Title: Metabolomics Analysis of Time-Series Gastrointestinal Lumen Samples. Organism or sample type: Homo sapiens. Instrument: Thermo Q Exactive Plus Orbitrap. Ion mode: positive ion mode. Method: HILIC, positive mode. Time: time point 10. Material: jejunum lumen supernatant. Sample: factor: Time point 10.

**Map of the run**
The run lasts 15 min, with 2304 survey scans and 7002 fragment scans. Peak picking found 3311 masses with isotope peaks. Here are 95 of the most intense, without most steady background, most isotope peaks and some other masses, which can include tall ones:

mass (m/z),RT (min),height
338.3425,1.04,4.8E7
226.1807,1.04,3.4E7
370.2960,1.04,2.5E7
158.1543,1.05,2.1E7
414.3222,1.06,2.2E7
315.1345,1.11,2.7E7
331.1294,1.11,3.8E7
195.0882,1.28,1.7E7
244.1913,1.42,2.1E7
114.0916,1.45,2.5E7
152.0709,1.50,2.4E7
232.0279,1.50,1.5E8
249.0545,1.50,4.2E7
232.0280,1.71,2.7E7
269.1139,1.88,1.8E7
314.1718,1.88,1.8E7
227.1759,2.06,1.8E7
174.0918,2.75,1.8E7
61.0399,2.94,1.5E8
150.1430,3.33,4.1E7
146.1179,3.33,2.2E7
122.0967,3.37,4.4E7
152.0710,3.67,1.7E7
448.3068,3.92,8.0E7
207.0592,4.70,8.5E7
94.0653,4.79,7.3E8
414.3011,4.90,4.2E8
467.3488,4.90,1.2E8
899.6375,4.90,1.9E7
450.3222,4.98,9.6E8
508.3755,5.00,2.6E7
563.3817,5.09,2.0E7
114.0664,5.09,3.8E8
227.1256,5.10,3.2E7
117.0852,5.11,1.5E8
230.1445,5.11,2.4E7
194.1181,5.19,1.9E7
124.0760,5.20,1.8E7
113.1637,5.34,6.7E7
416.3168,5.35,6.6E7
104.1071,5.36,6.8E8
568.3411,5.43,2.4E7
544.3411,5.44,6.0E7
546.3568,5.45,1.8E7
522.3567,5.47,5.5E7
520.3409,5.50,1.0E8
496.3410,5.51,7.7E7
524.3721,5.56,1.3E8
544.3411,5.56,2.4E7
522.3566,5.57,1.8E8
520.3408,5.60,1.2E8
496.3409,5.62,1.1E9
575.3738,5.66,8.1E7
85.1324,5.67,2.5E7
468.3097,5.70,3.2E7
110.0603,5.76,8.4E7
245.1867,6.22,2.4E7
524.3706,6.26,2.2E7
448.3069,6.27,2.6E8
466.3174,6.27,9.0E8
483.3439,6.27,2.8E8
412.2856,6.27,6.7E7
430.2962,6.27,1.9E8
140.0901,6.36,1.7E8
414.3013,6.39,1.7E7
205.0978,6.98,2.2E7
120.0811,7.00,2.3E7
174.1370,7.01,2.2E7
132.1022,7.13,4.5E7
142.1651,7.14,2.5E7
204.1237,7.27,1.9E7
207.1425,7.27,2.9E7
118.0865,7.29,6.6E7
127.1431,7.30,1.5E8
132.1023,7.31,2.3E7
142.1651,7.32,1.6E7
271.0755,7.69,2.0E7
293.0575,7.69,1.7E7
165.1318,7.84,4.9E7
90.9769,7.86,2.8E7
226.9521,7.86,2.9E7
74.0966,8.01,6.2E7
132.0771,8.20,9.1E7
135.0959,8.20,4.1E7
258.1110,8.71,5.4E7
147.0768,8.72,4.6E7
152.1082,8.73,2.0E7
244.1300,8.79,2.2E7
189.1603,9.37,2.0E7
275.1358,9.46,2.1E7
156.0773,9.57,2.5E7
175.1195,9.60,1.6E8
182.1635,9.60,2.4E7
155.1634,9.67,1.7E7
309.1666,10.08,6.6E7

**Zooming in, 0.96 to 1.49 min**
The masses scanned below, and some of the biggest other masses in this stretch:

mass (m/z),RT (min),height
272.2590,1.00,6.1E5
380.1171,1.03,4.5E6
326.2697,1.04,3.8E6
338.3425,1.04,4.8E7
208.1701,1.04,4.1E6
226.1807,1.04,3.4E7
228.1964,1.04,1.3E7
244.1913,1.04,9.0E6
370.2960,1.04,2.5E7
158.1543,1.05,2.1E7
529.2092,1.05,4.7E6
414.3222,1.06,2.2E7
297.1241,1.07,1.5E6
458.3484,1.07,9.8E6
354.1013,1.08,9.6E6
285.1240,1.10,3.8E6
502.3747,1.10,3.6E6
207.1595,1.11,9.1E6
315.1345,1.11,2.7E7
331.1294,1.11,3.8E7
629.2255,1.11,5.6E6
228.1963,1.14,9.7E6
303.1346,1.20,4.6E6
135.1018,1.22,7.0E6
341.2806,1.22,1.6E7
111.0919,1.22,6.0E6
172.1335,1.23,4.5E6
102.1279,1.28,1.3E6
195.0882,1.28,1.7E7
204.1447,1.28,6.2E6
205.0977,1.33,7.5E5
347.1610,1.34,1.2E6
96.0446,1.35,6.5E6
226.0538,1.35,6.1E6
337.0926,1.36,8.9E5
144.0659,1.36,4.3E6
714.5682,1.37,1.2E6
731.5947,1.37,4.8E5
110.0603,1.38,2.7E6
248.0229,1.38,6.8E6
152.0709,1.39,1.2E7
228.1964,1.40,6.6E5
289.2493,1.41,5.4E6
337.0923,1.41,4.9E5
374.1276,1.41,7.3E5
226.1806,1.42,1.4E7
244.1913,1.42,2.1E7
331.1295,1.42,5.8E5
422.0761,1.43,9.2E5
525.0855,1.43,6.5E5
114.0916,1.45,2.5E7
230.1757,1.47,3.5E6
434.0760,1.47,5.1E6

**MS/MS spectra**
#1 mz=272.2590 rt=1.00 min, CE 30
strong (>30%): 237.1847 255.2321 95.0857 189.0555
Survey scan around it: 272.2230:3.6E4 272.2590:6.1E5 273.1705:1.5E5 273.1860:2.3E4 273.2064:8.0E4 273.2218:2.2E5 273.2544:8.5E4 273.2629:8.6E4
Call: Ion formula C16H34NO2+; adduct and structure open.

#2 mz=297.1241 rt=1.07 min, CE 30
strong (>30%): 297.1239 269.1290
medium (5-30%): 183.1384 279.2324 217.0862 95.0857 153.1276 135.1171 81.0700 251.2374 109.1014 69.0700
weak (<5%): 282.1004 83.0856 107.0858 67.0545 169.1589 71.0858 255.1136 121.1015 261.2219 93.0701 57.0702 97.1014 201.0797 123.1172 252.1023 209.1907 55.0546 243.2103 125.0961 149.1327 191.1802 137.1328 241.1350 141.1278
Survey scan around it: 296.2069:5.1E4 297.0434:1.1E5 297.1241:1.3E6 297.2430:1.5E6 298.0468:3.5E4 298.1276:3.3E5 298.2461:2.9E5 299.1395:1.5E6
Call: Tentative composition C17H17N2O3+. The spectrum may be mixed.
Peaks:
- 57.0702: C4H9+
- 67.0545: C5H7+
- 69.0700: C5H9+
- 71.0858: C5H11+
- 81.0700: C6H9+
- 83.0856: C6H11+
- 93.0701: C7H9+
- 95.0857: C7H11+
- 107.0858: C8H11+ loss of C9H6N2O3
- 121.1015: C9H13+ loss of C8H4N2O3
- 217.0862: C13H13O3+ loss of C4H4N2
- 252.1023: C16H14NO2+ loss of CH3NO
- 255.1136: C15H15N2O2+ loss of C2H2O
- 269.1290: C16H17N2O2+ loss of CO
- 282.1004: C16H14N2O3+•
- 297.1239: C17H17N2O3+ precursor

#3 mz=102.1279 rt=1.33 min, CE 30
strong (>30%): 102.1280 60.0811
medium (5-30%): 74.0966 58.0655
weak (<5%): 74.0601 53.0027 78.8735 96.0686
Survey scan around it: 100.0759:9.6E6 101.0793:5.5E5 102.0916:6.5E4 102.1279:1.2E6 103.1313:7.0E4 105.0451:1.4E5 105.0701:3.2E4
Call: Ion formula C6H16N+; adduct and structure open.
Peaks:
- 58.0655: C3H8N+ loss of C3H8
- 60.0811: C3H10N+ loss of C3H6
- 74.0966: C4H12N+ loss of C2H4
- 102.1280: C6H16N+ precursor

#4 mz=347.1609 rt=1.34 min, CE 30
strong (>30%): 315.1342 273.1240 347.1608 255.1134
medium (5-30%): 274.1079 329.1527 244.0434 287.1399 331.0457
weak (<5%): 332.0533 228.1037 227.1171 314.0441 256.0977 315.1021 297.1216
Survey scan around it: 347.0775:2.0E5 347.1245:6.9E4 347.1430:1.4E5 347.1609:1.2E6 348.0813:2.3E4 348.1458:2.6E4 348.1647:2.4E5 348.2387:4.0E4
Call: Ion formula C18H23N2O5+; adduct and structure open.
Peaks:
- 255.1134: C15H15N2O2+ loss of C3H8O3
- 256.0977: C15H14NO3+ loss of C3H9NO2
- 273.1240: C15H17N2O3+ loss of C3H6O2
- 274.1079: C15H16NO4+ loss of C3H7NO
- 287.1399: C16H19N2O3+ loss of C2H4O2
- 315.1342: C17H19N2O4+ loss of CH4O
- 347.1608: C18H23N2O5+ precursor

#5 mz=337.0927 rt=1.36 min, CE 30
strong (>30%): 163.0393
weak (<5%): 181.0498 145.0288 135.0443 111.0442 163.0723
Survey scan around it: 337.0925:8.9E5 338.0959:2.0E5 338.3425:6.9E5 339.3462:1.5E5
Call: Ion formula C16H17O8+; adduct and structure open.
Peaks:
- 163.0393: C9H7O3+ loss of C7H10O5
- 181.0498: C9H9O4+ loss of C7H8O4

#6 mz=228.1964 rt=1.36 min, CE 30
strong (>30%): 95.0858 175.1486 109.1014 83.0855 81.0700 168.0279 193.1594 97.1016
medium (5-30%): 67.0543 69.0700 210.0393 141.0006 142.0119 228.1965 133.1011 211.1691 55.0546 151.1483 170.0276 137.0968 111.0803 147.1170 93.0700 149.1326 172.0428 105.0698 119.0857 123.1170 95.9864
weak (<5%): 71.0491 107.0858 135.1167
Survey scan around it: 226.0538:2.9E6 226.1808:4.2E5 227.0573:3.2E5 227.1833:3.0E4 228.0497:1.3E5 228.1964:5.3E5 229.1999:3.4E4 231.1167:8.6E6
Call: Ion formula C13H26NO2+; adduct and structure open.
Peaks:
- 55.0546: C4H7+ loss of C9H19NO2
- 67.0543: C5H7+ loss of C8H19NO2
- 69.0700: C5H9+ loss of C8H17NO2
- 71.0491: C4H7O+ loss of C9H19NO
- 81.0700: C6H9+ loss of C7H17NO2
- 83.0855: C6H11+ loss of C7H15NO2
- 93.0700: C7H9+
- 95.0858: C7H11+ loss of C6H15NO2
- 97.1016: C7H13+ loss of C6H13NO2
- 105.0698: C8H9+
- 107.0858: C8H11+
- 109.1014: C8H13+ loss of C5H13NO2
- 111.0803: C7H11O+ loss of C6H15NO
- 119.0857: C9H11+
- 123.1170: C9H15+ loss of C4H11NO2
- 133.1011: C10H13+
- 135.1167: C10H15+
- 147.1170: C11H15+
- 149.1326: C11H17+
- 151.1483: C11H19+ loss of C2H7NO2
- 175.1486: C13H19+ loss of 2 H2O + NH3
- 193.1594: C13H21O+ loss of H2O + NH3
- 211.1691: C13H23O2+ loss of NH3
- 228.1965: C13H26NO2+ precursor

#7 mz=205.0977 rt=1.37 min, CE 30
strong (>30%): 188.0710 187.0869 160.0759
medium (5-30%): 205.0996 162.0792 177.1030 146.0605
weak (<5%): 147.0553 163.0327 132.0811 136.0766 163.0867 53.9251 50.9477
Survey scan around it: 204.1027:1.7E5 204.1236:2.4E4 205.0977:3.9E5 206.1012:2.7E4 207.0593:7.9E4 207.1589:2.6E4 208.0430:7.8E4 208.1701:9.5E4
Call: Ion formula C11H13N2O2+; adduct and structure open.
Peaks:
- 146.0605: C9H8NO+ loss of C2H5NO
- 147.0553: C8H7N2O+ loss of C3H6O
- 160.0759: C10H10NO+ loss of CH3NO
- 162.0792: C9H10N2O+•
- 177.1030: C10H13N2O+ loss of CO
- 187.0869: C11H11N2O+ loss of H2O
- 188.0710: C11H10NO2+ loss of NH3
- 205.0996: C11H13N2O2+ precursor

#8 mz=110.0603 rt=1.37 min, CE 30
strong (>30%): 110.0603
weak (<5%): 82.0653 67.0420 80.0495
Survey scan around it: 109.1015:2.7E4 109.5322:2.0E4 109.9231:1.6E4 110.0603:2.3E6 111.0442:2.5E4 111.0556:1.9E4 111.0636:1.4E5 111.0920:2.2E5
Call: Ion formula C6H8NO+; adduct and structure open. Possibly formed in the source.
Peaks:
- 80.0495: C5H6N+ loss of CH2O
- 82.0653: C5H8N+ loss of CO
- 110.0603: C6H8NO+ precursor

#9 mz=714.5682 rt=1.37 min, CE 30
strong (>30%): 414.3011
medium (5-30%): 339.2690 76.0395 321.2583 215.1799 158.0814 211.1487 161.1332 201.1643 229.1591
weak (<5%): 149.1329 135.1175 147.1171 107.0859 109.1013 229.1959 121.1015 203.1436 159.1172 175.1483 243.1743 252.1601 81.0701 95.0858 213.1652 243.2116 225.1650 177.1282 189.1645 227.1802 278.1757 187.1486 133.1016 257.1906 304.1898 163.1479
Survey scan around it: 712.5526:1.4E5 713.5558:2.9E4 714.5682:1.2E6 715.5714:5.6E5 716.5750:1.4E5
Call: Tentative composition C44H76NO6+. Likely class: Steroids and steroid derivatives.
Peaks:
- 76.0395: C2H6NO2+
- 135.1175: C10H15+
- 147.1171: C11H15+
- 149.1329: C11H17+
- 158.0814: C7H12NO3+
- 161.1332: C12H17+
- 201.1643: C15H21+
- 211.1487: C16H19+
- 215.1799: C16H23+
- 229.1591: C16H21O+
- 321.2583: C24H33+
- 339.2690: C24H35O+
- 414.3011: C26H40NO3+

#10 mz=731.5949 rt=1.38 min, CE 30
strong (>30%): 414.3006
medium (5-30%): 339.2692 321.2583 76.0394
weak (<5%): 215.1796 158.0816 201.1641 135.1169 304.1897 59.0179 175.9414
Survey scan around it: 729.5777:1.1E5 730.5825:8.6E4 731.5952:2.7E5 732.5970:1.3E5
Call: C44H79N2O6+; most likely C44H75NO6 as [M+NH4]+. No structure assigned.
Ranked candidates for C44H75NO6 [M+NH4]+:
- CCCCCCCCC=CCCCCCCCC(=O)OC1CCC2(C)C(C1)CC(O)C1C2CCC2(C)C(C(C)CCC(=O)NCC(=O)O)CCC12 (in silico), p=11%
- CCCCCCCCC=CCCCCCCCC(=O)OC1CCC2(C)C(CCC3C2CC(O)C2(C)C(C(C)CCC(=O)NCC(=O)O)CCC32)C1 (in silico), p=4%
- CCCCCCC(O)CC=CCCCCCCCC(=O)OC1CC2C(CCC3CCCCC32C)C2CCC(C(C)CCC(=O)NCC(=O)O)C12C (in silico), p=3%
- none of these, p=82%
Peaks:
- 76.0394: C2H6NO2+
- 158.0816: C7H12NO3+
- 215.1796: C16H23+
- 321.2583: C24H33+
- 339.2692: C24H35O+
- 414.3006: C26H40NO3+

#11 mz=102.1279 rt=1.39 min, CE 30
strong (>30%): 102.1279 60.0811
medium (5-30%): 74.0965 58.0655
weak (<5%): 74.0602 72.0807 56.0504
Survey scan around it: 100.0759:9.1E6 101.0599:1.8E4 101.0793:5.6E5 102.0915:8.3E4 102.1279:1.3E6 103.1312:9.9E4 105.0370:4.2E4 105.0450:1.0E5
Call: Ion formula C6H16N+; adduct and structure open.
Peaks:
- 58.0655: C3H8N+ loss of C3H8
- 60.0811: C3H10N+ loss of C3H6
- 74.0965: C4H12N+ loss of C2H4
- 102.1279: C6H16N+ precursor

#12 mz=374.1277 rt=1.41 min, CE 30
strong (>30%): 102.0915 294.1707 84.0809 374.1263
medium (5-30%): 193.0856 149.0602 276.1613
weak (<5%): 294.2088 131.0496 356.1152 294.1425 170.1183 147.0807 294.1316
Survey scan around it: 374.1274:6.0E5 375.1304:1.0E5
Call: C16H24NO7S+; most likely C16H23NO7S as [M+H]+. No structure assigned.
Ranked candidates for C16H23NO7S [M+H]+:
- O=C(CCCCc1ccc(O)c(OS(=O)(=O)O)c1)N1CCC(O)CC1, p=46%
- O=C(CCCCc1ccc(O)c(OS(=O)(=O)O)c1)N1CCCC(O)C1 (in silico), p=3%
- none of these, p=51%
Peaks:
- 84.0809: C5H10N+
- 102.0915: C5H12NO+
- 149.0602: C9H9O2+
- 193.0856: C11H13O3+ loss of C5H11NO4S
- 294.1707: C16H24NO4+ loss of SO3
- 374.1263: C16H24NO7S+ precursor

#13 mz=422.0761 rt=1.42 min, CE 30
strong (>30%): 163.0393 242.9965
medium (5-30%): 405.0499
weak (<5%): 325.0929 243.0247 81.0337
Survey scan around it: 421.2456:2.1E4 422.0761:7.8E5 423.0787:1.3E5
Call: C15H20NO11S+; most likely C15H16O11S as [M+NH4]+. No structure assigned.
Peaks:
- 163.0393: C9H7O3+
- 242.9965: C9H7O6S+ loss of C6H13NO5
- 325.0929: C15H17O8+ loss of H3NO3S
- 405.0499: C15H17O11S+ loss of NH3

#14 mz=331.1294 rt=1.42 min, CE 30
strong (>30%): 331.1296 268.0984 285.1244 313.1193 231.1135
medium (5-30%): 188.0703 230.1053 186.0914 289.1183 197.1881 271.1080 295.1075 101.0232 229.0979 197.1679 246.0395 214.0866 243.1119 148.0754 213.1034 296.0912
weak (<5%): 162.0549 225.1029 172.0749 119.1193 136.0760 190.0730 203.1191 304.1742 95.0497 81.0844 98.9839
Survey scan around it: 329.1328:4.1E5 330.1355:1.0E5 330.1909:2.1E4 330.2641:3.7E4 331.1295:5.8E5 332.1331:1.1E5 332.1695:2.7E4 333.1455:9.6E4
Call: Ion formula C17H19N2O5+; adduct and structure open.
Peaks:
- 95.0497: C6H7O+
- 101.0232: C4H5O3+
- 136.0760: C8H10NO+ loss of C9H9NO4
- 148.0754: C9H10NO+ loss of C8H9NO4
- 162.0549: C9H8NO2+ loss of C8H11NO3
- 186.0914: C12H12NO+ loss of C5H7NO4
- 188.0703: C11H10NO2+ loss of C6H9NO3
- 203.1191: C12H15N2O+ loss of C5H4O4
- 213.1034: C13H13N2O+ loss of C4H6O4
- 214.0866: C13H12NO2+ loss of C4H7NO3
- 225.1029: C14H13N2O+ loss of C3H6O4
- 229.0979: C13H13N2O2+ loss of C4H6O3
- 230.1053: C13H14N2O2+•
- 231.1135: C13H15N2O2+ loss of C4H4O3
- 246.0395: C12H8NO5+ loss of C5H11N
- 268.0984: C16H14NO3+ loss of CH5NO2
- 271.1080: C15H15N2O3+ loss of C2H4O2
- 285.1244: C16H17N2O3+ loss of CH2O2
- 289.1183: C15H17N2O4+ loss of C2H2O
- 295.1075: C17H15N2O3+ loss of 2 H2O
- 313.1193: C17H17N2O4+ loss of H2O
- 331.1296: C17H19N2O5+ precursor

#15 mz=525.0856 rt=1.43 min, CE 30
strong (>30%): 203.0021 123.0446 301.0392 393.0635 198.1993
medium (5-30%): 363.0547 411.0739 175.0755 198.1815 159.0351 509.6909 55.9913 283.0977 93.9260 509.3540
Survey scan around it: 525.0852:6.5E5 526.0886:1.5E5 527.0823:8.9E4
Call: Formula candidates: C18H25N2O12S2+, score 0.19. Small ions: 123.0446 C7H7O2+.

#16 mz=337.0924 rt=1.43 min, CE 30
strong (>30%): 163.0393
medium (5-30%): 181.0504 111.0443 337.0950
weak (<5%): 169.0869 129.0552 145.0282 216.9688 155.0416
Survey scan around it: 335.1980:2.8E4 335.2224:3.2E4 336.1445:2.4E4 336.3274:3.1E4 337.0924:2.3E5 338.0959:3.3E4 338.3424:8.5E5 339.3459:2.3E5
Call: Ion formula C16H17O8+; adduct and structure open.
Peaks:
- 111.0443: C6H7O2+
- 129.0552: C6H9O3+
- 163.0393: C9H7O3+ loss of C7H10O5
- 169.0869: C9H13O3+ loss of C7H4O5
- 181.0504: C9H9O4+ loss of C7H8O4
- 337.0950: C16H17O8+ precursor

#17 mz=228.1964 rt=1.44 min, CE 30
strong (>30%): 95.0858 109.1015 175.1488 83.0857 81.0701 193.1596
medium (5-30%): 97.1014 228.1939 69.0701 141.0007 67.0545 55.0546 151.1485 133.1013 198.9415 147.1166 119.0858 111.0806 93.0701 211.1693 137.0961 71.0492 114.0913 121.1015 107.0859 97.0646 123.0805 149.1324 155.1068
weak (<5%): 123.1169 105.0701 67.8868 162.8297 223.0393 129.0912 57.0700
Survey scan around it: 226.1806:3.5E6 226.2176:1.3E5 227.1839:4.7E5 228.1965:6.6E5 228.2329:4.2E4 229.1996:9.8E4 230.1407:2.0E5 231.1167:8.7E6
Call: Ion formula C13H26NO2+; adduct and structure open.
Peaks:
- 55.0546: C4H7+ loss of C9H19NO2
- 57.0700: C4H9+ loss of C9H17NO2
- 67.0545: C5H7+ loss of C8H19NO2
- 69.0701: C5H9+ loss of C8H17NO2
- 71.0492: C4H7O+ loss of C9H19NO
- 81.0701: C6H9+ loss of C7H17NO2
- 83.0857: C6H11+ loss of C7H15NO2
- 93.0701: C7H9+
- 95.0858: C7H11+ loss of C6H15NO2
- 97.0646: C6H9O+ loss of C7H17NO
- 97.1014: C7H13+ loss of C6H13NO2
- 105.0701: C8H9+
- 107.0859: C8H11+
- 109.1015: C8H13+ loss of C5H13NO2
- 111.0806: C7H11O+ loss of C6H15NO
- 114.0913: C6H12NO+ loss of C7H14O
- 119.0858: C9H11+
- 121.1015: C9H13+
- 123.0805: C8H11O+
- 123.1169: C9H15+ loss of C4H11NO2
- 129.0912: C7H13O2+ loss of C6H13N
- 133.1013: C10H13+
- 147.1166: C11H15+
- 149.1324: C11H17+
- 151.1485: C11H19+ loss of C2H7NO2
- 155.1068: C9H15O2+ loss of C4H11N
- 175.1488: C13H19+ loss of 2 H2O + NH3
- 193.1596: C13H21O+ loss of H2O + NH3
- 211.1693: C13H23O2+ loss of NH3
- 228.1939: C13H26NO2+ precursor

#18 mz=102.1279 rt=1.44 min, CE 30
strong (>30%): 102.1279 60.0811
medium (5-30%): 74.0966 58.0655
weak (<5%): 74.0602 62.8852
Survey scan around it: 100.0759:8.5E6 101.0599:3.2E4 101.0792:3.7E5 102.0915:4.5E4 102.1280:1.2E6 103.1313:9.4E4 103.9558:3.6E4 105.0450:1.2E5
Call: Ion formula C6H16N+; adduct and structure open.
Peaks:
- 58.0655: C3H8N+ loss of C3H8
- 60.0811: C3H10N+ loss of C3H6
- 74.0966: C4H12N+ loss of C2H4
- 102.1279: C6H16N+ precursor

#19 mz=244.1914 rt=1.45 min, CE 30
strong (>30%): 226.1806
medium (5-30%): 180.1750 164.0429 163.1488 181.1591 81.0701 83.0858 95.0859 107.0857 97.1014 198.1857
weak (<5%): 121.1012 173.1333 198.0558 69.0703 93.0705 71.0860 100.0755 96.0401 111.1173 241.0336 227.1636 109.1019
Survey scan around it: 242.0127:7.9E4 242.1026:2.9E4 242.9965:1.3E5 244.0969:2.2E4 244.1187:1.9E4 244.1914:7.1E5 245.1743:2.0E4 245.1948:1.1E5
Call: C13H26NO3+; most likely C13H25NO3 as [M+H]+. No structure assigned.
Ranked candidates for C13H25NO3 [M+H]+:
- 13-amino-13-oxotridecanoic acid, NC(=O)CCCCCCCCCCCC(=O)O (in silico), p=21%
- none of these, p=79%
Peaks:
- 81.0701: C6H9+ loss of C7H17NO3
- 83.0858: C6H11+ loss of C7H15NO3
- 95.0859: C7H11+ loss of C6H15NO3
- 97.1014: C7H13+ loss of C6H13NO3
- 107.0857: C8H11+
- 163.1488: C12H19+
- 180.1750: C12H22N+ loss of CH2O2 + H2O
- 181.1591: C12H21O+ loss of CH5NO2
- 198.1857: C12H24NO+ loss of CH2O2
- 226.1806: C13H24NO2+ loss of H2O

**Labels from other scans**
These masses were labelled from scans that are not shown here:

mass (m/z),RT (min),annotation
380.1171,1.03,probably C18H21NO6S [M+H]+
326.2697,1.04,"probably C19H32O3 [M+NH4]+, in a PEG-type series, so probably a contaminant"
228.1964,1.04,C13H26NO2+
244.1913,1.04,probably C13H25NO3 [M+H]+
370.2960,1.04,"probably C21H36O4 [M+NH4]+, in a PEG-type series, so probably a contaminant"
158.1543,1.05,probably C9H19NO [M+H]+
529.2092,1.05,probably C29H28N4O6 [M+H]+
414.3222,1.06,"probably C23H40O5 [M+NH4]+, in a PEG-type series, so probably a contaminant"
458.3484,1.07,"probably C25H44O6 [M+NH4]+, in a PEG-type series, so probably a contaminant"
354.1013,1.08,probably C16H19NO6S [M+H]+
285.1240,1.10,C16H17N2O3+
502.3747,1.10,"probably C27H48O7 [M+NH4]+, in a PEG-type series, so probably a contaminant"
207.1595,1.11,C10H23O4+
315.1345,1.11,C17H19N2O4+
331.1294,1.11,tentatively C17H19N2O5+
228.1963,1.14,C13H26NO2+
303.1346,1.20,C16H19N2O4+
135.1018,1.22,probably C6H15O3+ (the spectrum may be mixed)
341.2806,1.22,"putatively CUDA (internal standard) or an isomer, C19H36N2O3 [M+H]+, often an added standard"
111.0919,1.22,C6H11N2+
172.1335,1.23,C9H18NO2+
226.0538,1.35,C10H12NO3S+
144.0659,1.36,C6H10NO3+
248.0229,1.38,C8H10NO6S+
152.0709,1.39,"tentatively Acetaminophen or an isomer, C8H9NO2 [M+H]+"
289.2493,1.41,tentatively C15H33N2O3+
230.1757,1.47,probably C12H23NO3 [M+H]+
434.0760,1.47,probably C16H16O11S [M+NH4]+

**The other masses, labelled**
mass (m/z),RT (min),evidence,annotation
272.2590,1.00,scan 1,probably C16H34NO2+
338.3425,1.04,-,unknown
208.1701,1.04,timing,probably [M+H-2H2O]+ of the molecule that gives 244.1913 (C13H25NO3)
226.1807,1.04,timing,probably [M+H-H2O]+ of the molecule that gives 244.1913 (C13H25NO3)
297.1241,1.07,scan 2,tentatively C17H17N2O3+ (the spectrum may be mixed)
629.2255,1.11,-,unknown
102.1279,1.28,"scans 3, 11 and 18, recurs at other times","C6H16N+ (perhaps background, or a peak's tail)"
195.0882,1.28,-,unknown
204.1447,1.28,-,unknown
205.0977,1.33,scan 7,C11H13N2O2+
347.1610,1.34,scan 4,C18H23N2O5+
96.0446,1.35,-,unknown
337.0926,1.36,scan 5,C16H17O8+
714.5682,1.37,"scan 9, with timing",probably [M+H]+ of the molecule that gives 731.5947 (C44H75NO6)
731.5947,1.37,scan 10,probably C44H75NO6 [M+NH4]+
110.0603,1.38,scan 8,C6H8NO+
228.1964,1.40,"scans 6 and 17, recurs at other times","C13H26NO2+ (perhaps background, or a peak's tail)"
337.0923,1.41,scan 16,C16H17O8+
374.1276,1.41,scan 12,probably C16H23NO7S [M+H]+
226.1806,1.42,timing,probably [M+H-H2O]+ of the molecule that gives 244.1913 (C13H25NO3)
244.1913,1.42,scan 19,probably C13H25NO3 [M+H]+
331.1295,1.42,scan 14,C17H19N2O5+
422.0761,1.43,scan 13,probably C15H16O11S [M+NH4]+
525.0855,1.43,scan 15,unknown
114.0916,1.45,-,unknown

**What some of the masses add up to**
- At 1.04 min, 3 masses probably come from one molecule, C13H25NO3: 244.1913 [M+H]+, 226.1807 [M+H-H2O]+ and 208.1701 [M+H-2H2O]+.
- At 1.37 min, 2 masses probably come from one molecule, C44H75NO6: 731.5947 [M+NH4]+ and 714.5682 [M+H]+.
- At 1.42 min, 2 masses probably come from one molecule, C13H25NO3: 244.1913 [M+H]+ and 226.1806 [M+H-H2O]+.